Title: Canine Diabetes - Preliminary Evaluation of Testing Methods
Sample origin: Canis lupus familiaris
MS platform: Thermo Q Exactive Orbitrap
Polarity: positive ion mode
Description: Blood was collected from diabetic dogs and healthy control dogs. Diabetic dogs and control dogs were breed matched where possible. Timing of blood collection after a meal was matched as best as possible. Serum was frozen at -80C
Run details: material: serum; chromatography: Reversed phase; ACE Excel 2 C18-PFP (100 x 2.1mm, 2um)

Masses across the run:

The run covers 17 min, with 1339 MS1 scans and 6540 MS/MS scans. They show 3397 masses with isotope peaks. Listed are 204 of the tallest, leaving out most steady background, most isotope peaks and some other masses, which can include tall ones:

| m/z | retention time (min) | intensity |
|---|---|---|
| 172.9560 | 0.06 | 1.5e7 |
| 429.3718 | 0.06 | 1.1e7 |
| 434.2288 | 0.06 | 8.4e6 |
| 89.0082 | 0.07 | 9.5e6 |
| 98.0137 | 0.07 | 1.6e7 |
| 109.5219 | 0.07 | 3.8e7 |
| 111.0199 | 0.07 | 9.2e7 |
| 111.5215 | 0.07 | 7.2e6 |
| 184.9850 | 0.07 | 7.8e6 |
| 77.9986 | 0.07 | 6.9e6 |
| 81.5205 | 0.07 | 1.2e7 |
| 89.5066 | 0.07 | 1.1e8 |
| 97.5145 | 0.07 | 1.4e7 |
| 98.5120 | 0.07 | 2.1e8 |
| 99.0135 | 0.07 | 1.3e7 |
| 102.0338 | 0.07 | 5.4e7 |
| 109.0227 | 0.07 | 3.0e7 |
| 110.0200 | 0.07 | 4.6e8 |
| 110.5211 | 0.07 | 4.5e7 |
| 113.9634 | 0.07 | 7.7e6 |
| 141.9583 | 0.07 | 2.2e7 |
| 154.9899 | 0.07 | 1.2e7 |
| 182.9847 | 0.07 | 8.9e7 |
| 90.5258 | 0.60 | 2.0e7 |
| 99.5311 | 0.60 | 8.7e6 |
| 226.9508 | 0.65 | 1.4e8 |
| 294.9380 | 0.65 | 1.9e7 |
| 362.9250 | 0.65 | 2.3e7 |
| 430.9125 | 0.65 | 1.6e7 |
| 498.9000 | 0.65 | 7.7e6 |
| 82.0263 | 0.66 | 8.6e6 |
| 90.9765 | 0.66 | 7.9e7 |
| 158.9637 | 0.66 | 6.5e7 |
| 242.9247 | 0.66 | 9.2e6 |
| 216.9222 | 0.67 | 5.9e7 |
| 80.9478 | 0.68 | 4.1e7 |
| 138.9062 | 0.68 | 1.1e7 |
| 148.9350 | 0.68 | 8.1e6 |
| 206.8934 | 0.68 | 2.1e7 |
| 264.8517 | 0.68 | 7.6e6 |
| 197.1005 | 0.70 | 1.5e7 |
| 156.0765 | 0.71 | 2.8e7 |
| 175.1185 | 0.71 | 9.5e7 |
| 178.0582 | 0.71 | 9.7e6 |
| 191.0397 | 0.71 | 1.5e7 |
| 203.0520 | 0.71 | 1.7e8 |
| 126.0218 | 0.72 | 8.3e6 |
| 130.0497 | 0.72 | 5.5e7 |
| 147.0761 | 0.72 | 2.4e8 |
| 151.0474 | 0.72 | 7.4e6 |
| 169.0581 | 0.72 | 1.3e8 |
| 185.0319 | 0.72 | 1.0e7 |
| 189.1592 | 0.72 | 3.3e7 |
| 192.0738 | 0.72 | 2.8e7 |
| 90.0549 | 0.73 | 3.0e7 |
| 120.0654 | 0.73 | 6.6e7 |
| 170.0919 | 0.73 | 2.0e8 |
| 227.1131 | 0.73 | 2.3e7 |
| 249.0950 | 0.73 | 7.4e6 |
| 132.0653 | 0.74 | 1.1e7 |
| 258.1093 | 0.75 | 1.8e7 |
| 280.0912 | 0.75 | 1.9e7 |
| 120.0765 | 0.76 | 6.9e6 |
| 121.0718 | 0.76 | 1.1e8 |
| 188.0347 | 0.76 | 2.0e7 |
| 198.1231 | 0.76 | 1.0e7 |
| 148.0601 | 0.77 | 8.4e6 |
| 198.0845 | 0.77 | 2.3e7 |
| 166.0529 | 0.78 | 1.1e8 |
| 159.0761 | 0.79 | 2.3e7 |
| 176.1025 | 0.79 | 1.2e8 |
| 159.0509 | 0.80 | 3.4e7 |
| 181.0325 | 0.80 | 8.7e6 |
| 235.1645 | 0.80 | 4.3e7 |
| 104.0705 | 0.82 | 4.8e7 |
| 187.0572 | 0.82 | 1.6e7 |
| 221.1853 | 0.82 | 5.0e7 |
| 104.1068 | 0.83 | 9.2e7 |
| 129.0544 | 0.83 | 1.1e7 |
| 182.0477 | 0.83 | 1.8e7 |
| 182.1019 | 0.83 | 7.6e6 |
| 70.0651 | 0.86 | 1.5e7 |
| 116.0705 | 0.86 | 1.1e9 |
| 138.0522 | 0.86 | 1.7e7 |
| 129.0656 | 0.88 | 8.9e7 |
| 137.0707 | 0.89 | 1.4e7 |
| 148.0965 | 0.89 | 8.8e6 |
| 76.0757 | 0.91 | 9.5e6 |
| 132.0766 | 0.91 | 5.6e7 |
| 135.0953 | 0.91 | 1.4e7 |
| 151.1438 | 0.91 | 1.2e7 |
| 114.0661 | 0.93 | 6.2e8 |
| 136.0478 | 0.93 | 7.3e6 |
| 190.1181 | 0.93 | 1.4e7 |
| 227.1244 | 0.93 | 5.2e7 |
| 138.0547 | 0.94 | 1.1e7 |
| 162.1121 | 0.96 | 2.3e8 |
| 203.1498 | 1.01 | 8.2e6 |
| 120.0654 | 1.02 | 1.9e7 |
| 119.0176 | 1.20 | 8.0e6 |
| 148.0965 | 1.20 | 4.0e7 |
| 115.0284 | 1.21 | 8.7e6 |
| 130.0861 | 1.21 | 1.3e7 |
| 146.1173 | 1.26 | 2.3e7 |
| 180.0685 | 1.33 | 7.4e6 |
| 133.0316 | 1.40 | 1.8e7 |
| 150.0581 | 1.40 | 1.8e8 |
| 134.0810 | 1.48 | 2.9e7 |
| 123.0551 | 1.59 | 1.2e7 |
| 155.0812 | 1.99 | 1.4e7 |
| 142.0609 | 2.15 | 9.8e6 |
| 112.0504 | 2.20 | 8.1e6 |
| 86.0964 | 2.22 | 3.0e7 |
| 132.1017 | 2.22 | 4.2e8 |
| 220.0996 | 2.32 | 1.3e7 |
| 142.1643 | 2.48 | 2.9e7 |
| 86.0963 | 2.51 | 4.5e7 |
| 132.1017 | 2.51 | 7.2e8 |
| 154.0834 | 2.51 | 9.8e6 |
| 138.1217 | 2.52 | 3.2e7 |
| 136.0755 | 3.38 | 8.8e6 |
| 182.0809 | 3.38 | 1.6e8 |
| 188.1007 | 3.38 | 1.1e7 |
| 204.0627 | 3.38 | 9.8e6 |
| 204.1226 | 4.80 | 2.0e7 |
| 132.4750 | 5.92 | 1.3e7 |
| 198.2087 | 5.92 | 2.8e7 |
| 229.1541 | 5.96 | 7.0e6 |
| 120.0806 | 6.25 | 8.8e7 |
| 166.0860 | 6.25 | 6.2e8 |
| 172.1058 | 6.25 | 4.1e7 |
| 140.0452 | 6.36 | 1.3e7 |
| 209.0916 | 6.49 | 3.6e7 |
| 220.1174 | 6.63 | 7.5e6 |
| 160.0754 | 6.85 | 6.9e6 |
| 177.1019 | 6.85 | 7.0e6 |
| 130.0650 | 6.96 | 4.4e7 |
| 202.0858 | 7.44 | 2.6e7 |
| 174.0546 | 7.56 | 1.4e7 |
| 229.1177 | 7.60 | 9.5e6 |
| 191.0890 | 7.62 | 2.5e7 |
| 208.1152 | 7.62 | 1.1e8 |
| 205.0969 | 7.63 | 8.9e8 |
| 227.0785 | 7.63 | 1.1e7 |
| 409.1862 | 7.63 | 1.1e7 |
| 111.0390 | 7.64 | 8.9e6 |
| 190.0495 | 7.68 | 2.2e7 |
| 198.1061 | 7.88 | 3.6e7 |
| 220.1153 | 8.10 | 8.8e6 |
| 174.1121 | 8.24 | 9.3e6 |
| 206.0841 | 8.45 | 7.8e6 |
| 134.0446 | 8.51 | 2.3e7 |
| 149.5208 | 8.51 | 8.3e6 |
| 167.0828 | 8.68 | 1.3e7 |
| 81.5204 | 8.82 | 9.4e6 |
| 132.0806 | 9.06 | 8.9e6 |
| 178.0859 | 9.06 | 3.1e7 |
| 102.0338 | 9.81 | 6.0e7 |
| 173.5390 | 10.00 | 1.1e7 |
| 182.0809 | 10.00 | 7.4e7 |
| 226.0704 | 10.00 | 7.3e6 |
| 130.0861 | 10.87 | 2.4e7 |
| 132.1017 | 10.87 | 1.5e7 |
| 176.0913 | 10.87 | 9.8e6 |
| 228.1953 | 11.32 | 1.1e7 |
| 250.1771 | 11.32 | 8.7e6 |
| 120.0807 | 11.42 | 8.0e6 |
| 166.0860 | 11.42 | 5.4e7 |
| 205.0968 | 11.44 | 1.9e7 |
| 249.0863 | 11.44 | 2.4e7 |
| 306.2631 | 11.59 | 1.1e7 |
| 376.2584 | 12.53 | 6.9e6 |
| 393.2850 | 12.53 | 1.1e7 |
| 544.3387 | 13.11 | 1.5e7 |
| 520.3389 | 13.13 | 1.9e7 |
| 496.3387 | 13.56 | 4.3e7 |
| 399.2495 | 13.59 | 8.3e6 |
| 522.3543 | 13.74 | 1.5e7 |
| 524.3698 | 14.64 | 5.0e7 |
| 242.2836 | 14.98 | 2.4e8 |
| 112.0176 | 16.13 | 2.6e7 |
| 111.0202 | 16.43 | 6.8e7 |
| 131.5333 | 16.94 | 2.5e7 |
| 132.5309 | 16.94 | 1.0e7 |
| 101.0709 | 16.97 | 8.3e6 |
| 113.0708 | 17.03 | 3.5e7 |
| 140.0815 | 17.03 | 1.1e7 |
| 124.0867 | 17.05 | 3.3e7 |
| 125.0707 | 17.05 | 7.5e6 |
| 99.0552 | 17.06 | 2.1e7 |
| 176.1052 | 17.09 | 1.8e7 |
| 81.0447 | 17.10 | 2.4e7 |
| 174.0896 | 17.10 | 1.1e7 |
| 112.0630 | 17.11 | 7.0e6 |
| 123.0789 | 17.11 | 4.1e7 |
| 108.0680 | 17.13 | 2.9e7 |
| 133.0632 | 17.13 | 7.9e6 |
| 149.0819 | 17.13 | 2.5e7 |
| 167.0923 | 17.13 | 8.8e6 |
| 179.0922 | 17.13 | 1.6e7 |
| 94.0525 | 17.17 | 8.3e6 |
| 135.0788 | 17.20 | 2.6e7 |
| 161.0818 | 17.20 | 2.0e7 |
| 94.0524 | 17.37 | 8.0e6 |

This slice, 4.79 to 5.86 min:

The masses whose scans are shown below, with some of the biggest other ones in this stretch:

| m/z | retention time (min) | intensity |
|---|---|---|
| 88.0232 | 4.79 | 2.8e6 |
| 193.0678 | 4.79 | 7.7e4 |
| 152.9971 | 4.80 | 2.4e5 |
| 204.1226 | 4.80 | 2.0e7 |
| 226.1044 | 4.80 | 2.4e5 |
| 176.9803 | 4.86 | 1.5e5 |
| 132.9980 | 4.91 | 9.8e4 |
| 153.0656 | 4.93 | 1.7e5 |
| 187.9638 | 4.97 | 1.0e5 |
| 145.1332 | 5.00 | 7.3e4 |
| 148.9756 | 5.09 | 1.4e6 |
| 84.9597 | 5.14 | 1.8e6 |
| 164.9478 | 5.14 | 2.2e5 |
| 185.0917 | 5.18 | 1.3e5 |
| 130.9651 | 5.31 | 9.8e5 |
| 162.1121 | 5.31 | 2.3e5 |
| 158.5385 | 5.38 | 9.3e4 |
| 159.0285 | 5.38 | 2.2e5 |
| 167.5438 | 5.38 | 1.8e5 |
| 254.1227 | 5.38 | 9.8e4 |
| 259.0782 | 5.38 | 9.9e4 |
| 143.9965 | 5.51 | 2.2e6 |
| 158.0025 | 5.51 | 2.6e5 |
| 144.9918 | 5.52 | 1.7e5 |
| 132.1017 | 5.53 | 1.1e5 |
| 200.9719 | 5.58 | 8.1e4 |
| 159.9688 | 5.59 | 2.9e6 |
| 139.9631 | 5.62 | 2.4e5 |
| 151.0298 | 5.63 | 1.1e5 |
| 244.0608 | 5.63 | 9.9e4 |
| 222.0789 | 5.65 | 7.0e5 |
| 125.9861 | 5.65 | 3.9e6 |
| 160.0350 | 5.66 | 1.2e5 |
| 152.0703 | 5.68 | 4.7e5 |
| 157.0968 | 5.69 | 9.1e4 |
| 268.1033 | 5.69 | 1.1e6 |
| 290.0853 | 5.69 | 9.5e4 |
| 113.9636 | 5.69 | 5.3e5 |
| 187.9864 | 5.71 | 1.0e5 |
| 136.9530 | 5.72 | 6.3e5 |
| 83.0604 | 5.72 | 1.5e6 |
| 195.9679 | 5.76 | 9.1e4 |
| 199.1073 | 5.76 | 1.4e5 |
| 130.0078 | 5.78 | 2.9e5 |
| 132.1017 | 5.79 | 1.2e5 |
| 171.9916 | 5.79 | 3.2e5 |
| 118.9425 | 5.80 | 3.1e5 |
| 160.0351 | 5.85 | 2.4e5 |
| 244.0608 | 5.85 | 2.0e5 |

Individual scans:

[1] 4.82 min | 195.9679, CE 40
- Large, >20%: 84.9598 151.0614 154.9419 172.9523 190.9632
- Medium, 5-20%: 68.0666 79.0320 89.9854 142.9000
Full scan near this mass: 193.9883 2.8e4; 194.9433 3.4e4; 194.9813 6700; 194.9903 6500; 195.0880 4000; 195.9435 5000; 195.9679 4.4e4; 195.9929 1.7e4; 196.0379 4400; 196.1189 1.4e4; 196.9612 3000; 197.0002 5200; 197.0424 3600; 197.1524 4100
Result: Likely inorganic or metal-containing ion. (p = 0.80)

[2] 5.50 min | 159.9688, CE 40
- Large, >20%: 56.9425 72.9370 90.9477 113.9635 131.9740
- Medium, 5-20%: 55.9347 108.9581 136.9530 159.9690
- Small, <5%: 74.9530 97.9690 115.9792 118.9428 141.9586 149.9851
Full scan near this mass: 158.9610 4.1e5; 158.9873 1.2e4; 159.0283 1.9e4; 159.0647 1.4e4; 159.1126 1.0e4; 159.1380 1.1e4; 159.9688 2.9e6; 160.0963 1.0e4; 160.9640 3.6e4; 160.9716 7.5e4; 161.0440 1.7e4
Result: Likely inorganic or metal-containing ion. (p = 0.80)

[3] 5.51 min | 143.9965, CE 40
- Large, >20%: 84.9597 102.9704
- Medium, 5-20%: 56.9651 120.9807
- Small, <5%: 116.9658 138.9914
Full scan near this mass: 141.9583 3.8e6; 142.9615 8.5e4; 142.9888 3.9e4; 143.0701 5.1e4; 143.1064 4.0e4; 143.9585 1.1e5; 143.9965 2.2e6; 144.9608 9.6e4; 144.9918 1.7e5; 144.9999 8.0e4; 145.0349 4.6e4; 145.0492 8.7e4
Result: Likely inorganic or metal-containing ion. (p = 0.80)

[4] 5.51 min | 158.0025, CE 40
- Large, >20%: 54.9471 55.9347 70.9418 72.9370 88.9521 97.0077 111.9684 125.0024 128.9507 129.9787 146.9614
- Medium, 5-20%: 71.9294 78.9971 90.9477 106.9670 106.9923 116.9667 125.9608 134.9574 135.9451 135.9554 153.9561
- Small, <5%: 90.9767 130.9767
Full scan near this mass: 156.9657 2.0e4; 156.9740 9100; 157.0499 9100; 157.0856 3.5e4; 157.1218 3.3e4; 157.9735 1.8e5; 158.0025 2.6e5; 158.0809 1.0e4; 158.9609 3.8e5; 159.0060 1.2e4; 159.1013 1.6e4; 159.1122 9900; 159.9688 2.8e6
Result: Likely inorganic or metal-containing ion. (p = 0.80)

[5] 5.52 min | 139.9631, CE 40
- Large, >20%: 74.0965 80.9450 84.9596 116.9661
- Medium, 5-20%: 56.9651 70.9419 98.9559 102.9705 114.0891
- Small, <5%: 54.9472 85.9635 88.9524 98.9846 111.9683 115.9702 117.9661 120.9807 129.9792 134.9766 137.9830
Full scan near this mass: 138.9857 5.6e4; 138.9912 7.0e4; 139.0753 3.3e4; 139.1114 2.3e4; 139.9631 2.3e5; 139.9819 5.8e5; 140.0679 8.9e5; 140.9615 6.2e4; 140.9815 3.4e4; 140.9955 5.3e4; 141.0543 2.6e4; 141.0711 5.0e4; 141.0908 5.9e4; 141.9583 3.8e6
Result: Likely inorganic or metal-containing ion. (p = 0.80) The spectrum may be mixed.

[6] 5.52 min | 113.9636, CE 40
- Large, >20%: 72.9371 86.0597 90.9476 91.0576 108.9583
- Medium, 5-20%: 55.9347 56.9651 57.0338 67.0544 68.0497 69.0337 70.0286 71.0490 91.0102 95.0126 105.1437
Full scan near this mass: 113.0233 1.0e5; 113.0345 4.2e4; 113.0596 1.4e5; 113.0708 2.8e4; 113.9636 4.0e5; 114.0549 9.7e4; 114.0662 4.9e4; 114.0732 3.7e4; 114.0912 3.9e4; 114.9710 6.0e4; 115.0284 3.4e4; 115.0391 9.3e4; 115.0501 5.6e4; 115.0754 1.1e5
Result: Not annotated.

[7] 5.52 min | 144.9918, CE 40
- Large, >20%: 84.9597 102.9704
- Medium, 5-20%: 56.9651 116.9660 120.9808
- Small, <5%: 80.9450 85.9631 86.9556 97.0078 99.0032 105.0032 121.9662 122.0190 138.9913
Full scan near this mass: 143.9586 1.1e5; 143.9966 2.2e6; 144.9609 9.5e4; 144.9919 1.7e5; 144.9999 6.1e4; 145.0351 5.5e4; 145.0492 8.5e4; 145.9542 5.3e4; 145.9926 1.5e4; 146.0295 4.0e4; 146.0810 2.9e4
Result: Likely inorganic or metal-containing ion. (p = 0.80) The spectrum may be mixed.

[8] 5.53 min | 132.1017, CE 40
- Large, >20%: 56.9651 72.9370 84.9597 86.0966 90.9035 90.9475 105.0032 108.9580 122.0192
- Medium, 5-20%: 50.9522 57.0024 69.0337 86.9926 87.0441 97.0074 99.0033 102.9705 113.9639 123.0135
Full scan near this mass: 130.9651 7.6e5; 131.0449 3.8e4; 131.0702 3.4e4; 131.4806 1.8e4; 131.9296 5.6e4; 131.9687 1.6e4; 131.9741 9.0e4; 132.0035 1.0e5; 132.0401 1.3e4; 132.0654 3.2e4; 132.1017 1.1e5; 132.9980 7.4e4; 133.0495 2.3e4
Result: Likely formula C6H13NO2 ([M+H]+, ion C6H14NO2+). Much of the strong signal is not assigned to this ion. The spectrum may be mixed.

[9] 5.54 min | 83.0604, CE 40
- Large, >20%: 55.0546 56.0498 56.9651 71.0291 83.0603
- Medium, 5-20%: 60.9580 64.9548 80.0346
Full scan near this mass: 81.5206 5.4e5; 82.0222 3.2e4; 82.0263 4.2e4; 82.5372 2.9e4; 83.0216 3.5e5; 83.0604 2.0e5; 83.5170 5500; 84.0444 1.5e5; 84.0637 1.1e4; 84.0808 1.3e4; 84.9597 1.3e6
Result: Likely formula C4H6N2 ([M+H]+, ion C4H7N2+). The spectrum may be mixed.

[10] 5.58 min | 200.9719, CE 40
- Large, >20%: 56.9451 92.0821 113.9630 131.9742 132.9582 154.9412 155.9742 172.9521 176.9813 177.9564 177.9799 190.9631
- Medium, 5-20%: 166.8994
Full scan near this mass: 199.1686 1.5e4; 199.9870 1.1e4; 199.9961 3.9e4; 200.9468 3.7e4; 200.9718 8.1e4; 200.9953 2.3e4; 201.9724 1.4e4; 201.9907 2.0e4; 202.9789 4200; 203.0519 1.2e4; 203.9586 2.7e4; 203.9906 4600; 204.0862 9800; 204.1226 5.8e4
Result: Likely inorganic or metal-containing ion. (p = 0.80)

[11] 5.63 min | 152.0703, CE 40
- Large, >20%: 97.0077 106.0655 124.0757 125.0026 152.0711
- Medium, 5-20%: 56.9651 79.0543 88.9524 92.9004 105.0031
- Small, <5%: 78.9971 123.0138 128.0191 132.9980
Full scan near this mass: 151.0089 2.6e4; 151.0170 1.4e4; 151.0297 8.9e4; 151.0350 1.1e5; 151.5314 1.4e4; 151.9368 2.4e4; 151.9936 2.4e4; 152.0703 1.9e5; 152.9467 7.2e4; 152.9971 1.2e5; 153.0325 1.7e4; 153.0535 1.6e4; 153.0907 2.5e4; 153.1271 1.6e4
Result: The ion is C8H10NO2+. (p = 0.97).
Assigned peaks: 79.0543 C6H7+ (loss of C2H3NO2); 106.0655 C7H8N+ (loss of CH2O2); 124.0757 C7H10NO+ (loss of CO); 152.0711 precursor

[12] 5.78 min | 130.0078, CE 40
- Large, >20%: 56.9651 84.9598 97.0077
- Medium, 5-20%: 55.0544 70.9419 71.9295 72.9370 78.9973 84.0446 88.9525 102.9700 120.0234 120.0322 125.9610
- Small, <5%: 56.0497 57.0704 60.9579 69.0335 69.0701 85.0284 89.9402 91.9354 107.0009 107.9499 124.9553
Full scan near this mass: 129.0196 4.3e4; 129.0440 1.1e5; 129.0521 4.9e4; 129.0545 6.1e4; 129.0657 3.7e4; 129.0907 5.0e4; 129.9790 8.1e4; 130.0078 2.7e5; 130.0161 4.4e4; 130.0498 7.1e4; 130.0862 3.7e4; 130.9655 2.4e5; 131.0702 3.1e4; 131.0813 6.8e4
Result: No confident match or formula. The spectrum may be mixed.

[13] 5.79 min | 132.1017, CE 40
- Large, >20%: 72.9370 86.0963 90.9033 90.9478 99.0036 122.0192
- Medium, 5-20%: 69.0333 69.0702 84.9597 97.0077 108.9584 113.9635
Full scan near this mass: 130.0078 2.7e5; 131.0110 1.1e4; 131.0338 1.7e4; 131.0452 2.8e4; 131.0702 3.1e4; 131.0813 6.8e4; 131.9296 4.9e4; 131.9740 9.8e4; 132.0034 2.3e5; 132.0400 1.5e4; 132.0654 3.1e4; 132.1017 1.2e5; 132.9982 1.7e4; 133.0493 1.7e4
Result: The ion is C6H14NO2+. Much of the strong signal is not assigned to this ion. The spectrum may be mixed.

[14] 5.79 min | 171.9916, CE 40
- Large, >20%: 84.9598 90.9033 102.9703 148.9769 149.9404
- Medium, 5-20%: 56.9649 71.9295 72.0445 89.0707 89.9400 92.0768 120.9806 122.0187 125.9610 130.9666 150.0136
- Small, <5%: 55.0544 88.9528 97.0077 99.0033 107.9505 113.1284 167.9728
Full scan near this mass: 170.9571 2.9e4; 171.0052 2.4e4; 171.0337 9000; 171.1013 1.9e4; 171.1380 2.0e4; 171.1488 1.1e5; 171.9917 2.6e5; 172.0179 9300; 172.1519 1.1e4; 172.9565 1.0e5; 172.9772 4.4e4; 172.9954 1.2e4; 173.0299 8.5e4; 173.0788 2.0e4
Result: Likely inorganic or metal-containing ion. (p = 0.80)

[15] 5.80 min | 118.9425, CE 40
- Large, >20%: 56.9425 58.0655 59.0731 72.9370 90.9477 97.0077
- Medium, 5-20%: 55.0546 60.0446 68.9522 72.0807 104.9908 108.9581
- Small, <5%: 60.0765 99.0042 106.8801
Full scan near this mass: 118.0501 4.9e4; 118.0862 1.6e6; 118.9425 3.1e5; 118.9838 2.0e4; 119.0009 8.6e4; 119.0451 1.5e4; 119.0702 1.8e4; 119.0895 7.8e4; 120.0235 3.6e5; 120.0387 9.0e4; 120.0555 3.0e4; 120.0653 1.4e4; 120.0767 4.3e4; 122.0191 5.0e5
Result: Likely iron adduct ion: FeCH3O3+. (p = 0.97)

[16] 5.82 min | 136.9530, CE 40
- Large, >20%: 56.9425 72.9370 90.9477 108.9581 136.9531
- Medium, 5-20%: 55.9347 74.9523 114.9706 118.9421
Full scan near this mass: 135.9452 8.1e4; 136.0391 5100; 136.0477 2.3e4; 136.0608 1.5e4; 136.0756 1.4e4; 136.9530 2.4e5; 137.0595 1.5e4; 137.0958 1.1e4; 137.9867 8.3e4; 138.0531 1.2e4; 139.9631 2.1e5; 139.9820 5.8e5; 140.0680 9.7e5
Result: Likely inorganic or metal-containing ion. (p = 0.80)

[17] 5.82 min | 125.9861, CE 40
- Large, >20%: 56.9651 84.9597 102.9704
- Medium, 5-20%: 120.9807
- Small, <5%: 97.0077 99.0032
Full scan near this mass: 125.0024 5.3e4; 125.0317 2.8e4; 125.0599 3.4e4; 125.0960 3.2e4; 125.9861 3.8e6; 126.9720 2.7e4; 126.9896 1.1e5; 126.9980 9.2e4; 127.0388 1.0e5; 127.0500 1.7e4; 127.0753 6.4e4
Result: Likely inorganic or metal-containing ion. (p = 0.80)

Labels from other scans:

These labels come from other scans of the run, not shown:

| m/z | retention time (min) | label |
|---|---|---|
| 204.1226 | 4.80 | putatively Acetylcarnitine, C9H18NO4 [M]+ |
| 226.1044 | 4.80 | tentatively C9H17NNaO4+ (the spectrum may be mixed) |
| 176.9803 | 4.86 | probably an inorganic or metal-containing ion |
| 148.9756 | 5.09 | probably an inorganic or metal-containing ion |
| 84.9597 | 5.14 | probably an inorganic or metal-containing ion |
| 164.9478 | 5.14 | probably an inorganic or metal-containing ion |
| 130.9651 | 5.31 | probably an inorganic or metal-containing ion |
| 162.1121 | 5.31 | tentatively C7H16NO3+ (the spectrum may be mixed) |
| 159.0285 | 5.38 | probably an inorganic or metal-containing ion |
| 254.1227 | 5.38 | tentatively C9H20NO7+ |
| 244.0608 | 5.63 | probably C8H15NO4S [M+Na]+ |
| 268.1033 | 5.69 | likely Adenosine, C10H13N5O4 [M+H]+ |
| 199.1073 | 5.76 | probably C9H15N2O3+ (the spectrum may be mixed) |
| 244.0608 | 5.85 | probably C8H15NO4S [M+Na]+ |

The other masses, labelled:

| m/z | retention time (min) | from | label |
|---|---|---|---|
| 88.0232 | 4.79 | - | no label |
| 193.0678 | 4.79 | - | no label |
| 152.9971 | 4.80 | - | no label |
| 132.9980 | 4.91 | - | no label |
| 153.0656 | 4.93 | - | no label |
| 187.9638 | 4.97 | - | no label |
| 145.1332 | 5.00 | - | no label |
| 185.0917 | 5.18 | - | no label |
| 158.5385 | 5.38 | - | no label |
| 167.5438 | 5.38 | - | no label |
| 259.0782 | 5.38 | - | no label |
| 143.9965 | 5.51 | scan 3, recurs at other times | probably an inorganic or metal-containing ion (perhaps background, or a peak's tail) |
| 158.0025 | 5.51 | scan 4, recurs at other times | probably an inorganic or metal-containing ion (perhaps background, or a peak's tail) |
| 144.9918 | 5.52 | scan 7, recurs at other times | probably an inorganic or metal-containing ion (perhaps background, or a peak's tail) |
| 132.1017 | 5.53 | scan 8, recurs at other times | probably C6H13NO2 [M+H]+ (the spectrum may be mixed) (perhaps background, or a peak's tail) |
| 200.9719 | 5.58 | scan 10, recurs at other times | probably an inorganic or metal-containing ion (perhaps background, or a peak's tail) |
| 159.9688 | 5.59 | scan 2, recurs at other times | probably an inorganic or metal-containing ion (perhaps background, or a peak's tail) |
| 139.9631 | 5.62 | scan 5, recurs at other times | probably an inorganic or metal-containing ion (perhaps background, or a peak's tail) |
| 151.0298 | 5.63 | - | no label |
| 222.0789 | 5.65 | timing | probably [M+H]+ of the molecule that gives 244.0608 (C8H15NO4S) |
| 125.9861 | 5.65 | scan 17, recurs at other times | probably an inorganic or metal-containing ion (perhaps background, or a peak's tail) |
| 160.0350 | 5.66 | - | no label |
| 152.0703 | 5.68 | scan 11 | C8H10NO2+ |
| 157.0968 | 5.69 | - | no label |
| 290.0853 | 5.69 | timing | probably [M+Na]+ of the molecule that gives 268.1033 (likely Adenosine) |
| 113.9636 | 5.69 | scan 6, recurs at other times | no label (perhaps background, or a peak's tail) |
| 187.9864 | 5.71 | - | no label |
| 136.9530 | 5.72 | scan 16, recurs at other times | probably an inorganic or metal-containing ion (perhaps background, or a peak's tail) |
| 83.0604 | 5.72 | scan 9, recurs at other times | probably C4H6N2 [M+H]+ (the spectrum may be mixed) (perhaps background, or a peak's tail) |
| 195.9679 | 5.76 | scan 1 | probably an inorganic or metal-containing ion |
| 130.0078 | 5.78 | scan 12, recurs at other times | no label (perhaps background, or a peak's tail) |
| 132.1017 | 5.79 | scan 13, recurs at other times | probably C6H14NO2+ (the spectrum may be mixed) (perhaps background, or a peak's tail) |
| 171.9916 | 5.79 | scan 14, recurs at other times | probably an inorganic or metal-containing ion (perhaps background, or a peak's tail) |
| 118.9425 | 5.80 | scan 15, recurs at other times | probably an iron adduct ion (perhaps background, or a peak's tail) |
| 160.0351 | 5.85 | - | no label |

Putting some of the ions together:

- At 5.63 min, 2 masses probably come from one molecule, C8H15NO4S: 244.0608 [M+Na]+ and 222.0789 [M+H]+.
- At 5.69 min, 2 masses probably come from one molecule, likely Adenosine (C10H13N5O4): 268.1033 [M+H]+ and 290.0853 [M+Na]+.